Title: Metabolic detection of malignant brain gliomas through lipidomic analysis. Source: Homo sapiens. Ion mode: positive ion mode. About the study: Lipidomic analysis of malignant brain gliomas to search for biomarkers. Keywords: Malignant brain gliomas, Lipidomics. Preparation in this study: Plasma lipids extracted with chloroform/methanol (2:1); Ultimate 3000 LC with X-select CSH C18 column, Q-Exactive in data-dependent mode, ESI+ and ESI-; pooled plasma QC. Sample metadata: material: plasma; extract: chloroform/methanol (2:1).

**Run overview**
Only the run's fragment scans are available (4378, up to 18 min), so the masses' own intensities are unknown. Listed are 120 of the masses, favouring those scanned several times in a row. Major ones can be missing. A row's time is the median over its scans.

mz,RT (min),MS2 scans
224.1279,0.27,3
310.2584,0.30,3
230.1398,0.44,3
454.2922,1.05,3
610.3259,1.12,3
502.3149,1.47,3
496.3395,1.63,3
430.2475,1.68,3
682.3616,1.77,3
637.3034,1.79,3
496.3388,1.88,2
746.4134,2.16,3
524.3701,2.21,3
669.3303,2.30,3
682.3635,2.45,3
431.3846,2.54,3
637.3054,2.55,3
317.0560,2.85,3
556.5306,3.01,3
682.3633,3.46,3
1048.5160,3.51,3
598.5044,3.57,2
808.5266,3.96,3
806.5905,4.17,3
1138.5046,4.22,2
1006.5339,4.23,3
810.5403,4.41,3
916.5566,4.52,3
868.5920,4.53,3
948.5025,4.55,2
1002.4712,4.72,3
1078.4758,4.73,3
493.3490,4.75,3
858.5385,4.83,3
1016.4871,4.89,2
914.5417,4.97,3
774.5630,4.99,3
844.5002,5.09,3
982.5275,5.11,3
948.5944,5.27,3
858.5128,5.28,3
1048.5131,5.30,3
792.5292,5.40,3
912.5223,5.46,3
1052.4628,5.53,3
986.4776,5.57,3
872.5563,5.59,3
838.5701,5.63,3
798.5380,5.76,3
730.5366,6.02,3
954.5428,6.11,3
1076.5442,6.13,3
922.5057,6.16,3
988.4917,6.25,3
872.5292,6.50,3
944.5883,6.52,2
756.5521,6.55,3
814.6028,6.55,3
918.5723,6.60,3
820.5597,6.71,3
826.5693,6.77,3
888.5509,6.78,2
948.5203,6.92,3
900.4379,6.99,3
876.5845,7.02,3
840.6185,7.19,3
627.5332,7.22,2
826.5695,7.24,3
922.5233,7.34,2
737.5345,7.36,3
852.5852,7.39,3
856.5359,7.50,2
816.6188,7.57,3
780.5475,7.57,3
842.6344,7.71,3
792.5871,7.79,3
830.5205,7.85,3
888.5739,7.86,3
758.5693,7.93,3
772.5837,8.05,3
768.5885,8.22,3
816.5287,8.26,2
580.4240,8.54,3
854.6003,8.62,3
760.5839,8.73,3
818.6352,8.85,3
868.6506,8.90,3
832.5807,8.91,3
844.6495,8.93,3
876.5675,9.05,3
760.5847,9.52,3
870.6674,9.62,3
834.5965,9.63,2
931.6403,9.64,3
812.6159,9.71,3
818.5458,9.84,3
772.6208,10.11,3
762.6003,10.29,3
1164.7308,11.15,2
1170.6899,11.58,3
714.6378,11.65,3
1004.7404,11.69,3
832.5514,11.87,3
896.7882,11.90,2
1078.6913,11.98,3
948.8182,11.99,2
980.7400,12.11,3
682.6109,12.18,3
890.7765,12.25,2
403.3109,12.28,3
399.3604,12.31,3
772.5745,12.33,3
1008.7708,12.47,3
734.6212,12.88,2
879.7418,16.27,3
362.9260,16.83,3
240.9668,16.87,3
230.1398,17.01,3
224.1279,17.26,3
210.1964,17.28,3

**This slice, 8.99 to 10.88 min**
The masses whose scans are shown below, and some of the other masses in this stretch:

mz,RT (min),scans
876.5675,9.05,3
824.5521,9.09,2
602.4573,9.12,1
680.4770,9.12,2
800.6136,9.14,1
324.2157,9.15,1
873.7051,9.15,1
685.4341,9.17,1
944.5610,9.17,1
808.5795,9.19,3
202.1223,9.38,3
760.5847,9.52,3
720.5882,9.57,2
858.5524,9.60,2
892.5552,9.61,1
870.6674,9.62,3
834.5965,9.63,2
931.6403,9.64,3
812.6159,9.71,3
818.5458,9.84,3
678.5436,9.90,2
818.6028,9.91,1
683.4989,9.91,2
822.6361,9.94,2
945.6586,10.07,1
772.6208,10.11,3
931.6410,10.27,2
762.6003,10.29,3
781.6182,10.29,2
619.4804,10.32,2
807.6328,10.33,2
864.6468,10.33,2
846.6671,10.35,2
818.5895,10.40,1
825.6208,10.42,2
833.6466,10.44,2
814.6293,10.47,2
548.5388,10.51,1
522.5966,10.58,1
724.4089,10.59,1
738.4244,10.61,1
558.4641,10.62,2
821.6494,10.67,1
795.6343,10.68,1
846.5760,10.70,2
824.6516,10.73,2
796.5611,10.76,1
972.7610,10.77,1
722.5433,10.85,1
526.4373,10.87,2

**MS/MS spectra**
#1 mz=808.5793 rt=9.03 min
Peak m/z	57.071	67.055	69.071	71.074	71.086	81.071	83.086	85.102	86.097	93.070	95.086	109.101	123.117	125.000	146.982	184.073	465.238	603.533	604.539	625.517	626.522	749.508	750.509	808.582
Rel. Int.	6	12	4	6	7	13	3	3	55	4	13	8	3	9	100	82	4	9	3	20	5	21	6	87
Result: Ion formula probably C44H84NNaO8P+.
Annotated peaks:
  808.582: C44H84NNaO8P+ (precursor)
  749.508: C41H75NaO8P+
  465.238: C23H39NaO6P+
  146.982: C2H5NaO4P+
  109.101: C8H13+
  95.086: C7H11+
  86.097: C5H12N+
  81.071: C6H9+
  71.086: C5H11+
  69.071: C5H9+
  67.055: C5H7+
  57.071: C4H9+

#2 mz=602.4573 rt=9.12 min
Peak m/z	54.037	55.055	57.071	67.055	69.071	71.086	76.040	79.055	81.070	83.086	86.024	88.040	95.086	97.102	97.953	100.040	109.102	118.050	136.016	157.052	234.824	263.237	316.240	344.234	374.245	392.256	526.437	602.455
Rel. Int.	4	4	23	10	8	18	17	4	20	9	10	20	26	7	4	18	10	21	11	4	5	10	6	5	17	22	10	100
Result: Small ions: 118.050 C4H8NO3+, 109.102 C8H13+, 100.040 C4H6NO2+, 97.102 C7H13+, 95.086 C7H11+, 88.040 C3H6NO2+, 86.024 C3H4NO2+, 83.086 C6H11+, 81.070 C6H9+, 79.055 C6H7+, 76.040 C2H6NO2+, 71.086 C5H11+, 69.071 C5H9+, 67.055 C5H7+, 57.071 C4H9+, 55.055 C4H7+.

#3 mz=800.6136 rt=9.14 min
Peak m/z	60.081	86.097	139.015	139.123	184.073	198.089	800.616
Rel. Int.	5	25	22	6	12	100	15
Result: [M]+ of C45H87NO8P; a weak lead is CCCCCCCCC=CCCCCCCCC(=O)OCC(COP(=O)(OC)OCC[N+](C)(C)C)OC(=O)CCCCCCCC=CCCCCCCCC or something close to it.
Annotated peaks:
  800.616: C45H87NO8P+ (precursor)
  198.089: C6H17NO4P+
  139.015: C3H8O4P+
  86.097: C5H12N+
  60.081: C3H10N+

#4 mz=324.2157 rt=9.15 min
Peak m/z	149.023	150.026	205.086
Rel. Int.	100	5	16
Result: [M+NH4]+ of C18H26O4; a weak lead is 2-O-(3-methylbutyl) 1-O-pentyl benzene-1,2-dicarboxylate, CCCCCOC(=O)c1ccccc1C(=O)OCCC(C)C or something close to it.
Annotated peaks:
  149.023: C8H5O3+

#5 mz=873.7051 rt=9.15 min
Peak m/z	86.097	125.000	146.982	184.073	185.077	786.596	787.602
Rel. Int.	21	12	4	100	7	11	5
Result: C49H98N2O8P+; most likely C49H94NO8P as [M+NH4]+. No structure assigned.
Annotated peaks:
  787.602: C43H84N2O8P+
  125.000: C2H6O4P+
  86.097: C5H12N+

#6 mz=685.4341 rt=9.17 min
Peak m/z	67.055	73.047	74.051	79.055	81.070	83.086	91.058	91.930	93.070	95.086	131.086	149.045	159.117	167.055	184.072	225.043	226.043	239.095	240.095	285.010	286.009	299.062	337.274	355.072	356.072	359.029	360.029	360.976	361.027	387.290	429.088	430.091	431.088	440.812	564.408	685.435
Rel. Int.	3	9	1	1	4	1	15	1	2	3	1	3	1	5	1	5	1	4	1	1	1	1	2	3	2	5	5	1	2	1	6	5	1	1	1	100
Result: Likely siloxane background ion.

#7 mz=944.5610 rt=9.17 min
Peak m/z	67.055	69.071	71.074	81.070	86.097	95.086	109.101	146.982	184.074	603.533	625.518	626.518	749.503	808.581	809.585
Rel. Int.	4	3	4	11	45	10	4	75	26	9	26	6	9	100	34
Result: Small ions: 95.086 C7H11+, 86.097 C5H12N+, 81.070 C6H9+.

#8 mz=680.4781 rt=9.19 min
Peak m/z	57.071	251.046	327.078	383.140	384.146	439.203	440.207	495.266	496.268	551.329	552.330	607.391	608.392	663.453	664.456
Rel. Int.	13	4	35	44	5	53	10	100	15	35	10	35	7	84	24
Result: [M+NH4]+ of C42H63O4P, probably Tris(2,4-di-tert-butylphenyl)phosphate, CC(C)(C)c1ccc(OP(=O)(Oc2ccc(C(C)(C)C)cc2C(C)(C)C)Oc2ccc(C(C)(C)C)cc2C(C)(C)C)c(C(C)(C)C)c1. Likely class: Organic phosphoric acids and derivatives.
Possible structures for C42H63O4P [M+NH4]+ (probability):
  Tris(2,4-di-tert-butylphenyl)phosphate, CC(C)(C)c1ccc(OP(=O)(Oc2ccc(C(C)(C)C)cc2C(C)(C)C)Oc2ccc(C(C)(C)C)cc2C(C)(C)C)c(C(C)(C)C)c1 0.86
  something else 0.14
Annotated peaks:
  663.453: C42H64O4P+
  607.391: C38H56O4P+
  551.329: C34H48O4P+
  495.266: C30H40O4P+
  439.203: C26H32O4P+
  383.140: C22H24O4P+
  327.078: C18H16O4P+
  57.071: C4H9+

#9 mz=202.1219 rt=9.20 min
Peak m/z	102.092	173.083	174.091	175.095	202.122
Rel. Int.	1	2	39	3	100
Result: Tentatively 6-ethoxy-2,4-dimethylquinoline, CCOc1ccc2nc(C)cc(C)c2c1 (C13H15NO, [M+H]+).
Possible structures for C13H15NO [M+H]+ (probability):
  6-ethoxy-2,4-dimethylquinoline, CCOc1ccc2nc(C)cc(C)c2c1 0.66
  something else 0.34
Annotated peaks:
  202.122: C13H16NO+ (precursor)
  174.091: C11H12NO+

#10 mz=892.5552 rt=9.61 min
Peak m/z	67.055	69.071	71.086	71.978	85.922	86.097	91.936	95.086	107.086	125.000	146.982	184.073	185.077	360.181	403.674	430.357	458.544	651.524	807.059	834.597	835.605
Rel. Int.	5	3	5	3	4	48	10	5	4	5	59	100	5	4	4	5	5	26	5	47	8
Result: Small ions: 95.086 C7H11+, 86.097 C5H12N+.

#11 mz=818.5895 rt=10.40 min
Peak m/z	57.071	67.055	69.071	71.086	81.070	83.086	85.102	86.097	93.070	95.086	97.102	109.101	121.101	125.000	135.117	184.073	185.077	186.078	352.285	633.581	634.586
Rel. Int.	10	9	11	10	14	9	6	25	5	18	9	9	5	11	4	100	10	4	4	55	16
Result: Level 3: PS 38:1 | C44H84NO10P | [M+H]+.
Annotated peaks:
  633.581: C41H77O4+
  135.117: C10H15+
  121.101: C9H13+
  109.101: C8H13+
  97.102: C7H13+
  95.086: C7H11+
  93.070: C7H9+
  85.102: C6H13+
  83.086: C6H11+
  81.070: C6H9+
  71.086: C5H11+
  69.071: C5H9+
  67.055: C5H7+
  57.071: C4H9+

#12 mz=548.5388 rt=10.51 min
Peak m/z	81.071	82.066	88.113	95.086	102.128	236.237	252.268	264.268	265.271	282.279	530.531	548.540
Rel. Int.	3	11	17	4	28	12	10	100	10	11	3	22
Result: Ion formula C36H70NO2+; adduct and structure open.
Annotated peaks:
  548.540: C36H70NO2+ (precursor)
  282.279: C18H36NO+
  264.268: C18H34N+
  252.268: C17H34N+
  236.237: C16H30N+
  102.128: C6H16N+
  88.113: C5H14N+
  82.066: C5H8N+

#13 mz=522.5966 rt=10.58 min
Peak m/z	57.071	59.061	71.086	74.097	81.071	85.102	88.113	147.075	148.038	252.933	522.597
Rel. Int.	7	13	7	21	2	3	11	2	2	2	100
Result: Ion formula C36H76N+; adduct and structure open.
Annotated peaks:
  522.597: C36H76N+ (precursor)
  88.113: C5H14N+
  85.102: C6H13+
  74.097: C4H12N+
  71.086: C5H11+
  57.071: C4H9+

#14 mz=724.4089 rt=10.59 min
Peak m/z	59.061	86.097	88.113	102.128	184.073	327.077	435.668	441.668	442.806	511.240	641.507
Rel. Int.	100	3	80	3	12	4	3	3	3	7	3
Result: Small ions: 88.113 C5H14N+, 59.061 C2H7N2+.

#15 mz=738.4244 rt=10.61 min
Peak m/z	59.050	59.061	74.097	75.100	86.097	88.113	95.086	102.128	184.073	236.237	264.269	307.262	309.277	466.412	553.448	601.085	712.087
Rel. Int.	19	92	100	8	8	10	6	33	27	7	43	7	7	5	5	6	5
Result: Small ions: 102.128 C6H16N+, 95.086 C7H11+, 88.113 C5H14N+, 86.097 C5H12N+, 74.097 C4H12N+, 59.061 C2H7N2+, 59.050 C3H7O+.

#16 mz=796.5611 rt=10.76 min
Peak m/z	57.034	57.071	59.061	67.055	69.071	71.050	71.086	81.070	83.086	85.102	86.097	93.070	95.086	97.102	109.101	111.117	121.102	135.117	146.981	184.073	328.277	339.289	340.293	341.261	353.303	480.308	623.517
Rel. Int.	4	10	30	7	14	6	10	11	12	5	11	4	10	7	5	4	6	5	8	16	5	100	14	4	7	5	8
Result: Small ions: 135.117 C10H15+, 121.102 C9H13+, 97.102 C7H13+, 95.086 C7H11+, 86.097 C5H12N+, 85.102 C6H13+, 83.086 C6H11+, 81.070 C6H9+, 71.086 C5H11+, 71.050 C4H7O+, 69.071 C5H9+, 67.055 C5H7+, 59.061 C2H7N2+, 57.071 C4H9+.

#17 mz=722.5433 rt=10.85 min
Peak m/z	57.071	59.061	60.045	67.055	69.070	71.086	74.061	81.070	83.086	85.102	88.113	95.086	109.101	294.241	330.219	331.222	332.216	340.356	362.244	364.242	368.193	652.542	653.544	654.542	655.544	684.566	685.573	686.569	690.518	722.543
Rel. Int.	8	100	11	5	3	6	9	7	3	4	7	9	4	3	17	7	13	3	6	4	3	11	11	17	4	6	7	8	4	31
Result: Small ions: 95.086 C7H11+, 88.113 C5H14N+, 81.070 C6H9+, 74.061 C3H8NO+, 71.086 C5H11+, 67.055 C5H7+, 60.045 C2H6NO+, 59.061 C2H7N2+, 57.071 C4H9+.

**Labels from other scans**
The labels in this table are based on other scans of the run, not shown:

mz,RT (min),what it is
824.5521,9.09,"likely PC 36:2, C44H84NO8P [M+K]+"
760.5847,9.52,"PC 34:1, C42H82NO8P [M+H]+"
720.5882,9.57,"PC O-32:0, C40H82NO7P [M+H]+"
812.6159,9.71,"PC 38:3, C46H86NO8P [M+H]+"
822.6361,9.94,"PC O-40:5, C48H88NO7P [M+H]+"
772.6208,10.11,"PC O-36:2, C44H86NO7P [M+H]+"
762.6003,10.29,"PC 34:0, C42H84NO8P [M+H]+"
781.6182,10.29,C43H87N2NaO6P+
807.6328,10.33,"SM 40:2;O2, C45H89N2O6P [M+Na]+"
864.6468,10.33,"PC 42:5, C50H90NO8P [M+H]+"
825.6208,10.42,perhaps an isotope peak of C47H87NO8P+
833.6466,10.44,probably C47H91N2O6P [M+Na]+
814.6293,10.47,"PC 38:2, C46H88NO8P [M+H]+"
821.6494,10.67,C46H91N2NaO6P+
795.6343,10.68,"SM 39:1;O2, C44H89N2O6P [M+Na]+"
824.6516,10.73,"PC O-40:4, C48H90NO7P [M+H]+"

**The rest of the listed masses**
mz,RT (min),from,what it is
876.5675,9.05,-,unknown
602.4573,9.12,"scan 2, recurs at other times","unknown (perhaps background, or a peak's tail)"
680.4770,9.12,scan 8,"likely Tris(2,4-di-tert-butylphenyl)phosphate, C42H63O4P [M+NH4]+, usually a lab contaminant"
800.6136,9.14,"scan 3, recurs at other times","tentatively CCCCCCCCC=CCCCCCCCC(=O)OCC(COP(=O)(OC)OCC[N+](C)(C)C)OC(=O)CCCCCCCC=CCCCCCCCC or an isomer, C45H87NO8P [M]+ (perhaps background, or a peak's tail)"
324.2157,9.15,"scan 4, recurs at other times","tentatively 2-O-(3-methylbutyl) 1-O-pentyl benzene-1,2-dicarboxylate or an isomer, C18H26O4 [M+NH4]+, usually a lab contaminant (perhaps background, or a peak's tail)"
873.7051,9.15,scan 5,probably C49H94NO8P [M+NH4]+
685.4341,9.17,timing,"probably [M+Na]+ of the molecule that gives 680.4770 (likely Tris(2,4-di-tert-butylphenyl)phosphate), usually a lab contaminant"
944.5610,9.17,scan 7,unknown
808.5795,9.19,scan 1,tentatively C44H84NNaO8P+
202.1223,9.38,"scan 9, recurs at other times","tentatively 6-ethoxy-2,4-dimethylquinoline, C13H15NO [M+H]+ (perhaps background, or a peak's tail)"
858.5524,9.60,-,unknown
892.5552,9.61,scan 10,unknown
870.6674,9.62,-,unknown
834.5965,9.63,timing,probably [M+Na]+ of the molecule that gives 812.6159 (PC 38:3)
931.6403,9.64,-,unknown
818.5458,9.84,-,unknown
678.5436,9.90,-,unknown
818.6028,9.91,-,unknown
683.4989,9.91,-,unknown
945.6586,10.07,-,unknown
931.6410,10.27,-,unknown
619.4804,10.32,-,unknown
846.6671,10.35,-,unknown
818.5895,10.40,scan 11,"PS 38:1, C44H84NO10P [M+H]+"
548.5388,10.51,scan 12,C36H70NO2+
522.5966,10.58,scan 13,C36H76N+
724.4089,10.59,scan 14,unknown
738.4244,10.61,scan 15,unknown
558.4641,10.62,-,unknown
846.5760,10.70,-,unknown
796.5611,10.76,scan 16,unknown
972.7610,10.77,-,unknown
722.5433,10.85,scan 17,unknown
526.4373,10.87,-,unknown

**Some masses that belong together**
- At 9.12 min, 2 masses probably come from one molecule, likely Tris(2,4-di-tert-butylphenyl)phosphate (C42H63O4P), usually a lab contaminant: 680.4770 [M+NH4]+ and 685.4341 [M+Na]+.
- At 9.71 min, 2 masses probably come from one molecule, PC 38:3 (C46H86NO8P): 812.6159 [M+H]+ and 834.5965 [M+Na]+.